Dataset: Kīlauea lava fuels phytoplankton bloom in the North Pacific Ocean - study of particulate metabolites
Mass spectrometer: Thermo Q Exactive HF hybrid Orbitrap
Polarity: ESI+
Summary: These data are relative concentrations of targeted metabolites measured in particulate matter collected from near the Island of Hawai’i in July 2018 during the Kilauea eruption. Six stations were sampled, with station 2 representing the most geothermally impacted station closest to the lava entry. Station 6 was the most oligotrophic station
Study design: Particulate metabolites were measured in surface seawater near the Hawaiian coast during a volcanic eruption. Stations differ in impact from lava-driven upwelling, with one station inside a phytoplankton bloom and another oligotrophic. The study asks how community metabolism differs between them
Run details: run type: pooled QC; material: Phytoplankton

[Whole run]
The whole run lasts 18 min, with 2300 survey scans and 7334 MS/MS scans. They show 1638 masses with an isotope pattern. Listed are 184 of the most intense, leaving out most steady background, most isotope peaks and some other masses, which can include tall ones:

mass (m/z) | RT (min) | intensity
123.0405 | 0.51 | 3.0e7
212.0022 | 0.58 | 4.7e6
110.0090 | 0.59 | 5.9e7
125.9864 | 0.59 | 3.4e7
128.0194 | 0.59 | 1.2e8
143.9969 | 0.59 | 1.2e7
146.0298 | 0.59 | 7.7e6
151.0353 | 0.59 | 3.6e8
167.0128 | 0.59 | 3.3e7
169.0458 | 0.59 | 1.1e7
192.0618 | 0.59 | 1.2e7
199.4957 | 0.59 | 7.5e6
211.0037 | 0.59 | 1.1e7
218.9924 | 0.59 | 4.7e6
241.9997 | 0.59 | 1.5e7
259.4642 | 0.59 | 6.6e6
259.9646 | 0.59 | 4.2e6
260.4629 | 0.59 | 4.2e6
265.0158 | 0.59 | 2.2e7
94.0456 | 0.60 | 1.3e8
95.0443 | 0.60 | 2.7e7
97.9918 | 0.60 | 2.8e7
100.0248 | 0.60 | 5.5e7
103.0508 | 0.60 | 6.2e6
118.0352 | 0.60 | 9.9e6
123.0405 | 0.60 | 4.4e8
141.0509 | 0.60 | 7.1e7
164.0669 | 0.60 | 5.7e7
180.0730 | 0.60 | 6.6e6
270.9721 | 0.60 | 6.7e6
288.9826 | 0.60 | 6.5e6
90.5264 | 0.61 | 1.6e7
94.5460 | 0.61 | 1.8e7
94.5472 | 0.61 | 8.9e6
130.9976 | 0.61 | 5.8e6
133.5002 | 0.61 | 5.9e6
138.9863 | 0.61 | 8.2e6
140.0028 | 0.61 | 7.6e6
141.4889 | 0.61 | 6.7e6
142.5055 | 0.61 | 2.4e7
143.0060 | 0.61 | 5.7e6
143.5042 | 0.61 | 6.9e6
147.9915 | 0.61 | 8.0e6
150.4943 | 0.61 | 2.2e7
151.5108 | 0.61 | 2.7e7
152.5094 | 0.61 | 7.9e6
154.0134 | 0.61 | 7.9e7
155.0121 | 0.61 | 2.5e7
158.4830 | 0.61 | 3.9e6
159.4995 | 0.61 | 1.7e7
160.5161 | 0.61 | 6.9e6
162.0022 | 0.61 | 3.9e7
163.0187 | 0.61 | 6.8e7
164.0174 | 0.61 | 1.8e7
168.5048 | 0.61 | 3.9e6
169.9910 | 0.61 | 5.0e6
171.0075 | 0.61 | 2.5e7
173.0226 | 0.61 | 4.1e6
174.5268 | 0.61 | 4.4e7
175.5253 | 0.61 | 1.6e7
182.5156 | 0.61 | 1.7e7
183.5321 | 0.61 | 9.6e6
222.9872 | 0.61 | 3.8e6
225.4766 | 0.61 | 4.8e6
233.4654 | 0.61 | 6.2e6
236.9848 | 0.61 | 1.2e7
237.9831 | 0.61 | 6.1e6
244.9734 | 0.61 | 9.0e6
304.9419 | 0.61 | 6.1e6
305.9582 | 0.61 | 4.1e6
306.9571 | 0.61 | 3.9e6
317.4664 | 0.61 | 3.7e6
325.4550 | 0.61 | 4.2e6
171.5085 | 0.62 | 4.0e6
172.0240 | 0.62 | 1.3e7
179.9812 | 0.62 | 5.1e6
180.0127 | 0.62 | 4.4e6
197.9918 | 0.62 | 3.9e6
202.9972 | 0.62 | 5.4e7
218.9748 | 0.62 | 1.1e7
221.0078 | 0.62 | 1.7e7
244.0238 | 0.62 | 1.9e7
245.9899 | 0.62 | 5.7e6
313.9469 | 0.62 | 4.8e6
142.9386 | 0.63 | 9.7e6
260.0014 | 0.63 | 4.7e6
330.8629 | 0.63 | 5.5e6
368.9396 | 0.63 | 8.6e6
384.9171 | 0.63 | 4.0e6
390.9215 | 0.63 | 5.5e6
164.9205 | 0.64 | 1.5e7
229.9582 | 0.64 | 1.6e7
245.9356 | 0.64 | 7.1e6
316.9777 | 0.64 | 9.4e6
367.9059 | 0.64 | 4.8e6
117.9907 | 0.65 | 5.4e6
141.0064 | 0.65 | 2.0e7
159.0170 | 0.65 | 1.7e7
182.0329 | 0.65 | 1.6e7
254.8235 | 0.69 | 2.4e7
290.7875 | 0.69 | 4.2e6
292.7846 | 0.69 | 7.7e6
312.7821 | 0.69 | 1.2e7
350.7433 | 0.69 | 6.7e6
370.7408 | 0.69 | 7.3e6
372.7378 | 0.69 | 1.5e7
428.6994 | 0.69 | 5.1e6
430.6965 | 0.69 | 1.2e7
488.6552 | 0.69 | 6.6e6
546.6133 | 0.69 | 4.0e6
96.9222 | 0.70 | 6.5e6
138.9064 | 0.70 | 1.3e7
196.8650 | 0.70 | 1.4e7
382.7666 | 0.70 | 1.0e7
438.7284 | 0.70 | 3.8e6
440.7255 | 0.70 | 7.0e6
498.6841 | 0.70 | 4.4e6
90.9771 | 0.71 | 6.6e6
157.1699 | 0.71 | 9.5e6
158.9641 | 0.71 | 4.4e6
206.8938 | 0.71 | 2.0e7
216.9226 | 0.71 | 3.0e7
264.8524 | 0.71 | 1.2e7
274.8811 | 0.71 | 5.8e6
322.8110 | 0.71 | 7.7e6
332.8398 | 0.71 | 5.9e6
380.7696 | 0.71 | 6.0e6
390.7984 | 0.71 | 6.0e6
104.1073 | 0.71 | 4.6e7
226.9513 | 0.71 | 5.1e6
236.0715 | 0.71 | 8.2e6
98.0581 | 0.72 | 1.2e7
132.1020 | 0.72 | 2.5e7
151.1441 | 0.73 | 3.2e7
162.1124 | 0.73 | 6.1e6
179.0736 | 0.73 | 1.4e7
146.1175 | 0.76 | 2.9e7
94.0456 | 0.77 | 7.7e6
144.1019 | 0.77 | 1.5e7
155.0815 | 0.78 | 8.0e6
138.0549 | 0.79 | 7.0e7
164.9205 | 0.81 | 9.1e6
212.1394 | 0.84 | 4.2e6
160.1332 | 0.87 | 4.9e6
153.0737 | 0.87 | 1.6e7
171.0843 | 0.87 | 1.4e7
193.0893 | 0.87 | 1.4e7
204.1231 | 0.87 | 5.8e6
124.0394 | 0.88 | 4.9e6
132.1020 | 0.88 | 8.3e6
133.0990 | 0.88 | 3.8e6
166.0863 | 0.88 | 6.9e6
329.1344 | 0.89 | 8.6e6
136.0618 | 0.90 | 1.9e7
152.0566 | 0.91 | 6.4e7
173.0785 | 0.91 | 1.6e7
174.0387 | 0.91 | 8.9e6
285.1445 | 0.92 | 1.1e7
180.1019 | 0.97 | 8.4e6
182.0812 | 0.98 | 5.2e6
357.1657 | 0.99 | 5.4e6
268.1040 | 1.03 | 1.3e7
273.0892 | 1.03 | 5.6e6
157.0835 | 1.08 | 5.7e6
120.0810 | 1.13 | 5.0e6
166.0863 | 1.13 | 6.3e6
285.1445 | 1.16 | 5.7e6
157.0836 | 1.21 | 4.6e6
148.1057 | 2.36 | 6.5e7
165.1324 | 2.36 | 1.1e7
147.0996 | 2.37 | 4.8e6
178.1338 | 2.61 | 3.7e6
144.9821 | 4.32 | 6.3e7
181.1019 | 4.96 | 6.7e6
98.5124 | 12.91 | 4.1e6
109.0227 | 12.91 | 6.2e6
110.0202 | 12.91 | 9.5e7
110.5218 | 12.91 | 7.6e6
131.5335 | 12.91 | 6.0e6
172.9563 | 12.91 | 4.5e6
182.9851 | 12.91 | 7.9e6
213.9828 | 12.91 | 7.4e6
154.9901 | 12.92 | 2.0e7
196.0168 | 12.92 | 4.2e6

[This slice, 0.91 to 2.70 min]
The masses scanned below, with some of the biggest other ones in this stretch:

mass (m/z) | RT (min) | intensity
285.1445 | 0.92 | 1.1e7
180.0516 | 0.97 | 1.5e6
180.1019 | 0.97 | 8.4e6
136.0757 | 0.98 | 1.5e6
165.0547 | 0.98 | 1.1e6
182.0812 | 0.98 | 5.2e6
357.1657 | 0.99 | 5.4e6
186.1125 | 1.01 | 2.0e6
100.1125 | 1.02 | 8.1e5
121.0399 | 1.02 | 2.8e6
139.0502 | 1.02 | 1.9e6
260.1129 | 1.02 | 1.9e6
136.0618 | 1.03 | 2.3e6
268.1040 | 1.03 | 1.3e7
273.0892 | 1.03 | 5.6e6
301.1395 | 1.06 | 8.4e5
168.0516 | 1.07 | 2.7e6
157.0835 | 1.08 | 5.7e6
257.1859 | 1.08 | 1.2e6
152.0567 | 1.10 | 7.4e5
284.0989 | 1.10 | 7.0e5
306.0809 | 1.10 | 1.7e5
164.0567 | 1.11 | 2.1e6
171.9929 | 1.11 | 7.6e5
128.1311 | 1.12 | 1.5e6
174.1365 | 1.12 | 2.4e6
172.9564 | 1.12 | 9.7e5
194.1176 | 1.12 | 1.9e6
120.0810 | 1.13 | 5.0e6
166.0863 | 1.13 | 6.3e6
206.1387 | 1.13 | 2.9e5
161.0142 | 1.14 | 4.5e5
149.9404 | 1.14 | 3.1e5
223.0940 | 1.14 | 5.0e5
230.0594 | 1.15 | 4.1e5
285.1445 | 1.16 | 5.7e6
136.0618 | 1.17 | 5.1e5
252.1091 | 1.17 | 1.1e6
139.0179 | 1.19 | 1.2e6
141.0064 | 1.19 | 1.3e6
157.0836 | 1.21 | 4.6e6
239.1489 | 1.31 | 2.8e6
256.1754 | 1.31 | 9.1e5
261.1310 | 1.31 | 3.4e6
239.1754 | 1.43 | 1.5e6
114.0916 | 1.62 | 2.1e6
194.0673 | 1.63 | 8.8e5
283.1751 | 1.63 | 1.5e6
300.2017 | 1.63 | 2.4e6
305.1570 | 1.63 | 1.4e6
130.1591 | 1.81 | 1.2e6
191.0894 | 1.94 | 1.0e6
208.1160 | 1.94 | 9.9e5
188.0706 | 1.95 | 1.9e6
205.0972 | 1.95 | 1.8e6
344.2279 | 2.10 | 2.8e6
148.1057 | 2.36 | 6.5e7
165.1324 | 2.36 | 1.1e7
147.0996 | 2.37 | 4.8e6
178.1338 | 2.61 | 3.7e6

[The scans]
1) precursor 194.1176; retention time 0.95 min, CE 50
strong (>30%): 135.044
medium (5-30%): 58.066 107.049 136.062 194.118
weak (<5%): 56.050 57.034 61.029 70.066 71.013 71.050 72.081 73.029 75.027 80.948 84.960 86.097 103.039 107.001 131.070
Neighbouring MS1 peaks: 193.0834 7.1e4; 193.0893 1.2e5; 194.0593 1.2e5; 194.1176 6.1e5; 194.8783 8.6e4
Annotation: Tentatively (4-carboxyphenyl)methyl-trimethylazanium, C[N+](C)(C)Cc1ccc(C(=O)O)cc1 (C11H16NO2, [M]+).
Chance of each structure for C11H16NO2 [M]+:
- 0.56 (4-carboxyphenyl)methyl-trimethylazanium, C[N+](C)(C)Cc1ccc(C(=O)O)cc1
- 0.06 (3-carboxyphenyl)methyl-trimethylazanium, C[N+](C)(C)Cc1cccc(C(=O)O)c1
- 0.38 something else
Peak assignments:
- 194.118 precursor
- 135.044 C8H7O2+ (loss of C3H9N)
- 107.049 C7H7O+ (loss of C4H9NO)
- 58.066 C3H8N+

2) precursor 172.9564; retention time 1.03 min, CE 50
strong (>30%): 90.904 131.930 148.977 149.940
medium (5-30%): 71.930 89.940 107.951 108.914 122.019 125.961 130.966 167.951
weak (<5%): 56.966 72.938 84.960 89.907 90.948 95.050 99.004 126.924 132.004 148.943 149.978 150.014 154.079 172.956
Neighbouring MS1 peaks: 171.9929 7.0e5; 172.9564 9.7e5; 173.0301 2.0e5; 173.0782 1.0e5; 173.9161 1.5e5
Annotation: Likely inorganic or metal-containing ion.

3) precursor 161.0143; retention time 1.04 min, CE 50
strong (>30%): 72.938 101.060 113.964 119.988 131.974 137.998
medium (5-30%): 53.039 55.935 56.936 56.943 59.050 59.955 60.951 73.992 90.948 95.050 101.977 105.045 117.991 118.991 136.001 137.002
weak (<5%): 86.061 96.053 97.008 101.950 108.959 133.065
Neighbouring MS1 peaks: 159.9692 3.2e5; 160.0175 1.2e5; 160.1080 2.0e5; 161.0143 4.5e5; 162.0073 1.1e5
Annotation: Reads as chromium adduct ion (CrC3H11NO3+).

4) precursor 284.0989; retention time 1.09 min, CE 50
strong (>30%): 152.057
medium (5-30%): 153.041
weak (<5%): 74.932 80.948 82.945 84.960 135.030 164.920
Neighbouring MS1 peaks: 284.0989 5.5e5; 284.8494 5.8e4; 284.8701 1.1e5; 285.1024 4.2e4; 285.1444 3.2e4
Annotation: Likely formula C10H13N5O5 ([M+H]+, ion C10H14N5O5+). Likely class: Purine nucleosides.
Chance of each structure for C10H13N5O5 [M+H]+:
- 0.43 Guanosine, Nc1nc2c(ncn2C2OC(CO)C(O)C2O)c(=O)[nH]1
- 0.57 something else
Peak assignments:
- 153.041 C5H5N4O2+
- 152.057 C5H6N5O+

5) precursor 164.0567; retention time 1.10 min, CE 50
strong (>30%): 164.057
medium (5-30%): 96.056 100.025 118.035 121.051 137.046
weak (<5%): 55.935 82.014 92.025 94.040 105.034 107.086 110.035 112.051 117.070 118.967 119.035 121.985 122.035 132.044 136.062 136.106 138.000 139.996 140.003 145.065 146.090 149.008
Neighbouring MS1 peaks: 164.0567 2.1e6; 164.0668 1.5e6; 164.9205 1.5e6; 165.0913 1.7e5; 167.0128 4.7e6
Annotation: Tentatively Pterin, Nc1nc(O)c2nccnc2n1 (C6H5N5O, [M+H]+).
Chance of each structure for C6H5N5O [M+H]+:
- 0.63 Pterin, Nc1nc(O)c2nccnc2n1
- 0.05 6-imino-1-methylpurin-2-one, CN1C(=N)C2=NC=NC2=NC1=O
- 0.03 N(2)-methylguanine, CNC1=NC(=O)C2=NC=NC2=N1
- 0.29 something else
Peak assignments:
- 164.057 precursor
- 137.046 C5H5N4O+ (loss of HCN)
- 121.051 C5H5N4+ (loss of HNCO)
- 119.035 C5H3N4+ (loss of CH3NO)
- 110.035 C4H4N3O+ (loss of C2H2N2)
- 96.056 C4H6N3+ (loss of C2N2O)

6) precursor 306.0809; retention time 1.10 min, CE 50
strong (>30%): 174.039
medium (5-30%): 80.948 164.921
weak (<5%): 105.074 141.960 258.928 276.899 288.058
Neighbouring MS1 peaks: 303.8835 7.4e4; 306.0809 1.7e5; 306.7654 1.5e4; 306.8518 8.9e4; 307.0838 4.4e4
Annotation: Comes out with scan 4, and the two masses fit one molecule, C10H13N5O5, as [M+H]+ there and [M+Na]+ here. So this ion is probably C10H13N5NaO5+.
Peak assignments:
- 174.039 C5H5N5NaO+

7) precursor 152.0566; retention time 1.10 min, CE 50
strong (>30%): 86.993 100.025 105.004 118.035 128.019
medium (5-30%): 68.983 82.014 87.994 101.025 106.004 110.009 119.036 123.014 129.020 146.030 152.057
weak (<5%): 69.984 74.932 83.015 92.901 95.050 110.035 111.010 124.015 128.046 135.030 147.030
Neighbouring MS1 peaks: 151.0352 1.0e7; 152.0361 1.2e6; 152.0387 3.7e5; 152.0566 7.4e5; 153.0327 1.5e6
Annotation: Appears at about the same time as scan 4, which has this ion among its fragments, so it may be a piece broken off in the ion source. From this scan alone: Ion formula C5H6N5O+; adduct and structure open. A better scan would help confirm this. Much of the strong signal is not assigned to this ion. The spectrum may be mixed.

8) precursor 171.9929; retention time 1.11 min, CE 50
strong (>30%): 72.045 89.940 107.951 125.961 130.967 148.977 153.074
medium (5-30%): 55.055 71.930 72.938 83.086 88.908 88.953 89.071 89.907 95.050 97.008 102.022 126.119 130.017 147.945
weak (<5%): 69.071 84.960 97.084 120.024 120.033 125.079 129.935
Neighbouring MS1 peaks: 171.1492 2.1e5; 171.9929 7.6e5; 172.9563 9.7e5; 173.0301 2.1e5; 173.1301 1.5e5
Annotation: Likely inorganic or metal-containing ion.

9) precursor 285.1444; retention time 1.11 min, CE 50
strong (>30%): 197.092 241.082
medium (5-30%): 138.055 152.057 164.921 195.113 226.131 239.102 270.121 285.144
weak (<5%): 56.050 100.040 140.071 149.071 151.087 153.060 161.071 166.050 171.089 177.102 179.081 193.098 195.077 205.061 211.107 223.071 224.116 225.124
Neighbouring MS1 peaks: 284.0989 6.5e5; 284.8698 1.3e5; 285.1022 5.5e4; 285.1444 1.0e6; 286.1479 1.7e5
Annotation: Palythene, CC=CNC1=C(OC)C(=NCC(=O)O)CC(O)(CO)C1; C13H20N2O5, [M+H]+. No standard was run. Likely class: Carboxylic acids and derivatives.
Chance of each structure for C13H20N2O5 [M+H]+:
- 0.95 Palythene, CC=CNC1=C(OC)C(=NCC(=O)O)CC(O)(CO)C1
- 0.05 something else
Peak assignments:
- 285.144 precursor
- 241.082 C10H13N2O5+ (loss of C3H8)
- 239.102 C11H15N2O4+ (loss of C2H6O)
- 226.131 C11H18N2O3+•
- 197.092 C9H13N2O3+ (loss of C4H8O2)
- 195.113 C10H15N2O2+ (loss of C3H6O3)
- 152.057 C4H10NO5+
- 138.055 C7H8NO2+

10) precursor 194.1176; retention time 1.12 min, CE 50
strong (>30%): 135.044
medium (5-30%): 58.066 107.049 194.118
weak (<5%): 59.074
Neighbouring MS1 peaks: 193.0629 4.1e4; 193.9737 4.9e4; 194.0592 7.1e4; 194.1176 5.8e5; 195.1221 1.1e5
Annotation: Tentatively (4-carboxyphenyl)methyl-trimethylazanium, C[N+](C)(C)Cc1ccc(C(=O)O)cc1 (C11H16NO2, [M]+).
Chance of each structure for C11H16NO2 [M]+:
- 0.58 (4-carboxyphenyl)methyl-trimethylazanium, C[N+](C)(C)Cc1ccc(C(=O)O)cc1
- 0.06 (3-carboxyphenyl)methyl-trimethylazanium, C[N+](C)(C)Cc1cccc(C(=O)O)c1
- 0.36 something else
Peak assignments:
- 194.118 precursor
- 135.044 C8H7O2+ (loss of C3H9N)
- 107.049 C7H7O+ (loss of C4H9NO)
- 58.066 C3H8N+

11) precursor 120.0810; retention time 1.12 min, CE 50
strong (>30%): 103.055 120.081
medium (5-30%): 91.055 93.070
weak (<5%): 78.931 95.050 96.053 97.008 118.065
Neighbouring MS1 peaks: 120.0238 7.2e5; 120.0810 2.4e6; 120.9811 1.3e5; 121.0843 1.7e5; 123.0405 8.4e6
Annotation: Ion formula C8H10N+; adduct and structure open.
Peak assignments:
- 120.081 precursor
- 103.055 C8H7+ (loss of NH3)
- 93.070 C7H9+ (loss of HCN)
- 91.055 C7H7+ (loss of CH3N)

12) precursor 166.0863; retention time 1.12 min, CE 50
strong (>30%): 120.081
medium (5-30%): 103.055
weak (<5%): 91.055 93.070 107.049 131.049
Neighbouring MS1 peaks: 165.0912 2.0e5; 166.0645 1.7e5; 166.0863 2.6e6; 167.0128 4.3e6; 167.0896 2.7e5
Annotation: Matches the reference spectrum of Phenylalanine. Formula C9H11NO2, ion [M+H]+, structure NC(Cc1ccccc1)C(=O)O. Isomers are not excluded. Belongs to Carboxylic acids and derivatives.
Peak assignments:
- 131.049 C9H7O+ (loss of H2O + NH3)
- 120.081 C8H10N+ (loss of CH2O2)
- 107.049 C7H7O+ (loss of C2H5NO)
- 103.055 C8H7+ (loss of CH5NO2)
- 93.070 C7H9+ (loss of C2H3NO2)

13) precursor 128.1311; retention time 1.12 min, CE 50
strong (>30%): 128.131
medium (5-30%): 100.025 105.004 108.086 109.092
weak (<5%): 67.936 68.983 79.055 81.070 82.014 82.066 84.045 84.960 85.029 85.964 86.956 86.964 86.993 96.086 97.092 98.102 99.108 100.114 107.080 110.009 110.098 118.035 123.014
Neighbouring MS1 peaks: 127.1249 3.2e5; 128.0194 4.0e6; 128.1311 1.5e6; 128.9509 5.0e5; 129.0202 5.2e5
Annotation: No confident formula. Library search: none. The spectrum may be mixed.

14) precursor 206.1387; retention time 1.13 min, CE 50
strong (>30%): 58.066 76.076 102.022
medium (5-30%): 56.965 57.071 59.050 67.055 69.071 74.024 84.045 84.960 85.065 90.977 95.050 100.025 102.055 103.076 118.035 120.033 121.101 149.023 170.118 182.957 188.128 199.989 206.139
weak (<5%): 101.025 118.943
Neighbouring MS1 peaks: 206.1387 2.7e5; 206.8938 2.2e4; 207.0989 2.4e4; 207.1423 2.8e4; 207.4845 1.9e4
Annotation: Tentatively Dexpanthenol, CC(C)(CO)C(O)C(=O)NCCCO (C9H19NO4, [M+H]+). Likely class: Fatty Acyls.
Chance of each structure for C9H19NO4 [M+H]+:
- 0.60 Dexpanthenol, CC(C)(CO)C(O)C(=O)NCCCO
- 0.05 2,3-dihydroxy-N-(3-hydroxypropyl)-3-methylpentanamide, CCC(C)(O)C(O)C(=O)NCCCO
- 0.04 2,4-dihydroxy-2-(3-hydroxypropylamino)-3,3-dimethylbutanal, CC(C)(CO)C(O)(C=O)NCCCO
- 0.31 something else
Peak assignments:
- 206.139 precursor
- 188.128 C9H18NO3+ (loss of H2O)
- 170.118 C9H16NO2+ (loss of 2 H2O)
- 103.076 C5H11O2+
- 102.055 C4H8NO2+
- 95.050 C6H7O+
- 85.065 C5H9O+
- 84.045 C4H6NO+
- 76.076 C3H10NO+
- 74.024 C2H4NO2+
- 69.071 C5H9+
- 67.055 C5H7+
- 59.050 C3H7O+
- 58.066 C3H8N+
- 57.071 C4H9+

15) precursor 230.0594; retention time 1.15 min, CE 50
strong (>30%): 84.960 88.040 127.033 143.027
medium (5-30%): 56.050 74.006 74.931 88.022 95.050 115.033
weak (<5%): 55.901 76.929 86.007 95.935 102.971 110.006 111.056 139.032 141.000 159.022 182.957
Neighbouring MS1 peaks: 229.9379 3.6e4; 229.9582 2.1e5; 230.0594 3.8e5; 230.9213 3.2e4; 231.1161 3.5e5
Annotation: Ion formula C8H12N3O3S+; adduct and structure open.
Peak assignments:
- 143.027 C5H7N2OS+ (loss of C3H5NO2)
- 127.033 C5H7N2S+
- 115.033 C4H7N2S+
- 95.050 C6H7O+
- 88.040 C3H6NO2+
- 88.022 C3H6NS+
- 74.006 C2H4NS+
- 56.050 C3H6N+

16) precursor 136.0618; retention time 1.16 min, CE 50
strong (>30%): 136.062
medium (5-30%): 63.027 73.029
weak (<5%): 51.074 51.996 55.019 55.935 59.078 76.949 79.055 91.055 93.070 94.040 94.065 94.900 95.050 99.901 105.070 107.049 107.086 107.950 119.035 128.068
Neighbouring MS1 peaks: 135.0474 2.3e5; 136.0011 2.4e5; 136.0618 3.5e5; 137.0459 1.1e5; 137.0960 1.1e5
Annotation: Best ion formula, uncertain: C5H6N5+. This spectrum alone may not be enough to confirm it. The spectrum may be mixed.

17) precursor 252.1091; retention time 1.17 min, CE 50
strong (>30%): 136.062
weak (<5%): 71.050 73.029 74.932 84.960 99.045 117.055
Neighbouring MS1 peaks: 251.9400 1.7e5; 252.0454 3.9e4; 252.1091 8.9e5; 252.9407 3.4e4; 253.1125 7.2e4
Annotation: [M+H]+, C10H13N5O3, Nc1ncnc2c1ncn2C1CC(O)C(CO)O1, Deoxyadenosine [level 2] Could also be 5'-deoxyadenosine (CC1OC(n2cnc3c(N)ncnc32)C(O)C1O).
Peak assignments:
- 136.062 C5H6N5+
- 117.055 C5H9O3+
- 99.045 C5H7O2+
- 73.029 C3H5O2+
- 71.050 C4H7O+

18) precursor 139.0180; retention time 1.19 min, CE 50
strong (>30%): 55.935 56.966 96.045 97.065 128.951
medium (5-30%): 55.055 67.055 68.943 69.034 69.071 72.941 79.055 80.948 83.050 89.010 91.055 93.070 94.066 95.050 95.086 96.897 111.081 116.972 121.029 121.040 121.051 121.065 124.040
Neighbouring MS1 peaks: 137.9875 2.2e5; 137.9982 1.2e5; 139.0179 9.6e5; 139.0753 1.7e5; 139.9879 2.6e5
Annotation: No confident formula. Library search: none.

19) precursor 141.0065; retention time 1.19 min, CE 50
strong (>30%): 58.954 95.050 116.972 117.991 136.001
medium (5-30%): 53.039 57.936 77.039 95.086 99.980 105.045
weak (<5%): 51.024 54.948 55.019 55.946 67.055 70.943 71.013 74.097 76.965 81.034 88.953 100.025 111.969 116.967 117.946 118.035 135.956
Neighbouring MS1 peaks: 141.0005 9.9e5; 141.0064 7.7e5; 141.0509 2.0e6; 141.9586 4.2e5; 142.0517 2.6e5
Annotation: No confident formula. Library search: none. The spectrum may be mixed.

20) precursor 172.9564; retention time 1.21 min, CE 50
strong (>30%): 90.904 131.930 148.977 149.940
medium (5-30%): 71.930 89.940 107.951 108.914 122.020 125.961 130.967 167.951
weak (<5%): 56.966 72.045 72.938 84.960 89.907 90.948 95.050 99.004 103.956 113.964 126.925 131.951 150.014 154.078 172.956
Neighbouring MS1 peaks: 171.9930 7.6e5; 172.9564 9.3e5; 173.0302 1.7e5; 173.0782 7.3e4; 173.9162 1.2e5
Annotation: Likely inorganic or metal-containing ion.

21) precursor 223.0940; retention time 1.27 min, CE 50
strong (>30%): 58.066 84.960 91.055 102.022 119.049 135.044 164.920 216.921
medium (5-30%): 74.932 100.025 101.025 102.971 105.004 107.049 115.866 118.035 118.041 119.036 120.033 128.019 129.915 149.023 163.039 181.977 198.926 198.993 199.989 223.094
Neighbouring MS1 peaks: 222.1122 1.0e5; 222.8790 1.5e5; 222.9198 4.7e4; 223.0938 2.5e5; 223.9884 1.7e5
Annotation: No confident formula. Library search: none. The spectrum may be mixed.

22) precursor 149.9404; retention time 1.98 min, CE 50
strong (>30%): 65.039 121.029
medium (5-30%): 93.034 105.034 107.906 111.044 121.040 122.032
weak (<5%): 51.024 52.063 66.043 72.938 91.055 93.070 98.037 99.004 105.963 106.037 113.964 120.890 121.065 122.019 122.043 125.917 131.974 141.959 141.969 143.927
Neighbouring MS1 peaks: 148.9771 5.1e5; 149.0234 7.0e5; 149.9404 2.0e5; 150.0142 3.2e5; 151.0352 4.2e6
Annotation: No confident formula. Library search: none. The spectrum may be mixed.

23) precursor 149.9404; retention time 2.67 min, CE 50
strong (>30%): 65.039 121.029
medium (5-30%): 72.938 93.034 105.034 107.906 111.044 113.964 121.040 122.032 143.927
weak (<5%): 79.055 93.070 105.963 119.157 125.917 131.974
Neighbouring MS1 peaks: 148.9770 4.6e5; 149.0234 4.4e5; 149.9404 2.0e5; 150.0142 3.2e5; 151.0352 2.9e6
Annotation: No confident formula. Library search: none. The spectrum may be mixed.

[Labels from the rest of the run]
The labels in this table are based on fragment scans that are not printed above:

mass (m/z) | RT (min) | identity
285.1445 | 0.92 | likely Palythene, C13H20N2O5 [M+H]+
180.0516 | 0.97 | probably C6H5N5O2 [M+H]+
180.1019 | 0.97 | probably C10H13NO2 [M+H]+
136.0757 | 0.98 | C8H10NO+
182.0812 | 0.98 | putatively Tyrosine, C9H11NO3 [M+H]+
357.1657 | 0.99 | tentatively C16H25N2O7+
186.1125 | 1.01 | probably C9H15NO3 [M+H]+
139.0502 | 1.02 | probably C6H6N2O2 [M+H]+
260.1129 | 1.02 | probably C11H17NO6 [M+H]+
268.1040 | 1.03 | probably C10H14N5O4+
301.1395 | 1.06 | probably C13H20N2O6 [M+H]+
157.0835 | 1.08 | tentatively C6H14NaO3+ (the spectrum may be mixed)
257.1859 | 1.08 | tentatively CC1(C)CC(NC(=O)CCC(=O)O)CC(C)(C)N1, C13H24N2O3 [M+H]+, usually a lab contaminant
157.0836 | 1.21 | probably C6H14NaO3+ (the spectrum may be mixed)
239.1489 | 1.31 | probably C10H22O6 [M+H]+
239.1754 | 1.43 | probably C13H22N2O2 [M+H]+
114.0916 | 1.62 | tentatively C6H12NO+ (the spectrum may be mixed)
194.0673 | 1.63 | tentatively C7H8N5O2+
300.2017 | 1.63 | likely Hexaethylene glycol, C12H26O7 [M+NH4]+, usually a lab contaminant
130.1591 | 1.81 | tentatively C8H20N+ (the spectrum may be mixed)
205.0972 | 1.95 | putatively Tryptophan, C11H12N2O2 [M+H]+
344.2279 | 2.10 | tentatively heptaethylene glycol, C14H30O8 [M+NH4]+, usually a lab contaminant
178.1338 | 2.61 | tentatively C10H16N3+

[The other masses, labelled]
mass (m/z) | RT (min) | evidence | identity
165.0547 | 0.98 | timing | probably [M+H-NH3]+ of the molecule that gives 182.0812 (putatively Tyrosine)
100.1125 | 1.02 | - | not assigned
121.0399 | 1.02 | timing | probably [M+H-H2O]+ of the molecule that gives 139.0502 (C6H6N2O2)
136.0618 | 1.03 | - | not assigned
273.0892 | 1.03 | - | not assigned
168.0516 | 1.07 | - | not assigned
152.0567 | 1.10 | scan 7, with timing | C5H6N5O+, probably an in-source fragment of the molecule that gives 284.0989 (C10H13N5O5)
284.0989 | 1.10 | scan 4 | probably C10H13N5O5 [M+H]+
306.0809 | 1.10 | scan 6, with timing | probably [M+Na]+ of the molecule that gives 284.0989 (C10H13N5O5)
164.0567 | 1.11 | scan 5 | tentatively Pterin, C6H5N5O [M+H]+
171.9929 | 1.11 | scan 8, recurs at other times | probably an inorganic or metal-containing ion (perhaps background, or a peak's tail)
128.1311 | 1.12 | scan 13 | not assigned
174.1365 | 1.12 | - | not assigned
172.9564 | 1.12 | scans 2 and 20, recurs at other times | probably an inorganic or metal-containing ion (perhaps background, or a peak's tail)
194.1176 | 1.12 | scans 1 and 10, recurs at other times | tentatively (4-carboxyphenyl)methyl-trimethylazanium, C11H16NO2 [M]+, usually a lab contaminant (perhaps background, or a peak's tail)
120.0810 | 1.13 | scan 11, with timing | C8H10N+, probably an in-source fragment of the molecule that gives 166.0863 (putatively Phenylalanine)
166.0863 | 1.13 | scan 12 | putatively Phenylalanine, C9H11NO2 [M+H]+
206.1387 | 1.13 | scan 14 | tentatively Dexpanthenol, C9H19NO4 [M+H]+
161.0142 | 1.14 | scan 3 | probably a chromium adduct ion
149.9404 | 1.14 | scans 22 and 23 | not assigned
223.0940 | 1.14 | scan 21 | not assigned
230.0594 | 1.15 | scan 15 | C8H12N3O3S+
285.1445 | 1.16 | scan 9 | Palythene, C13H20N2O5 [M+H]+
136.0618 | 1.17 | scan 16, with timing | C5H6N5+, probably an in-source fragment of the molecule that gives 252.1091 (putatively Deoxyadenosine or an isomer)
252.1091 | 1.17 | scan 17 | putatively Deoxyadenosine or an isomer, C10H13N5O3 [M+H]+
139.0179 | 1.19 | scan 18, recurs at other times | not assigned (perhaps background, or a peak's tail)
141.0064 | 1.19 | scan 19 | not assigned
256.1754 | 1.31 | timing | probably [M+NH4]+ of the molecule that gives 239.1489 (C10H22O6)
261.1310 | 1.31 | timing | probably [M+Na]+ of the molecule that gives 239.1489 (C10H22O6)
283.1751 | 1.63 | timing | probably [M+H]+ of the molecule that gives 300.2017 (likely Hexaethylene glycol), usually a lab contaminant
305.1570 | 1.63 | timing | probably [M+Na]+ of the molecule that gives 300.2017 (likely Hexaethylene glycol), usually a lab contaminant
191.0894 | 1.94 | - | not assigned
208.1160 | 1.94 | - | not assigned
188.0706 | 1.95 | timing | probably [M+H-NH3]+ of the molecule that gives 205.0972 (putatively Tryptophan)
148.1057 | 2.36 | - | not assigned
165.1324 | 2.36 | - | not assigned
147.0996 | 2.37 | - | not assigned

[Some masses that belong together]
- At 0.98 min, 2 masses probably come from one molecule, putatively Tyrosine (C9H11NO3): 182.0812 [M+H]+ and 165.0547 [M+H-NH3]+.
- At 1.02 min, 2 masses probably come from one molecule, C6H6N2O2: 139.0502 [M+H]+ and 121.0399 [M+H-H2O]+.
- At 1.10 min, 3 masses probably come from one molecule, C10H13N5O5: 284.0989 [M+H]+, 306.0809 [M+Na]+ and 152.0567 fragment.
- At 1.13 min, 2 masses probably come from one molecule, putatively Phenylalanine (C9H11NO2): 166.0863 [M+H]+ and 120.0810 fragment.
- At 1.17 min, 2 masses probably come from one molecule, putatively Deoxyadenosine or an isomer (C10H13N5O3): 252.1091 [M+H]+ and 136.0618 fragment.
- At 1.31 min, 3 masses probably come from one molecule, C10H22O6: 239.1489 [M+H]+, 261.1310 [M+Na]+ and 256.1754 [M+NH4]+.
- At 1.63 min, 3 masses probably come from one molecule, likely Hexaethylene glycol (C12H26O7), usually a lab contaminant: 300.2017 [M+NH4]+, 283.1751 [M+H]+ and 305.1570 [M+Na]+.
- At 1.95 min, 2 masses probably come from one molecule, putatively Tryptophan (C11H12N2O2): 205.0972 [M+H]+ and 188.0706 [M+H-NH3]+.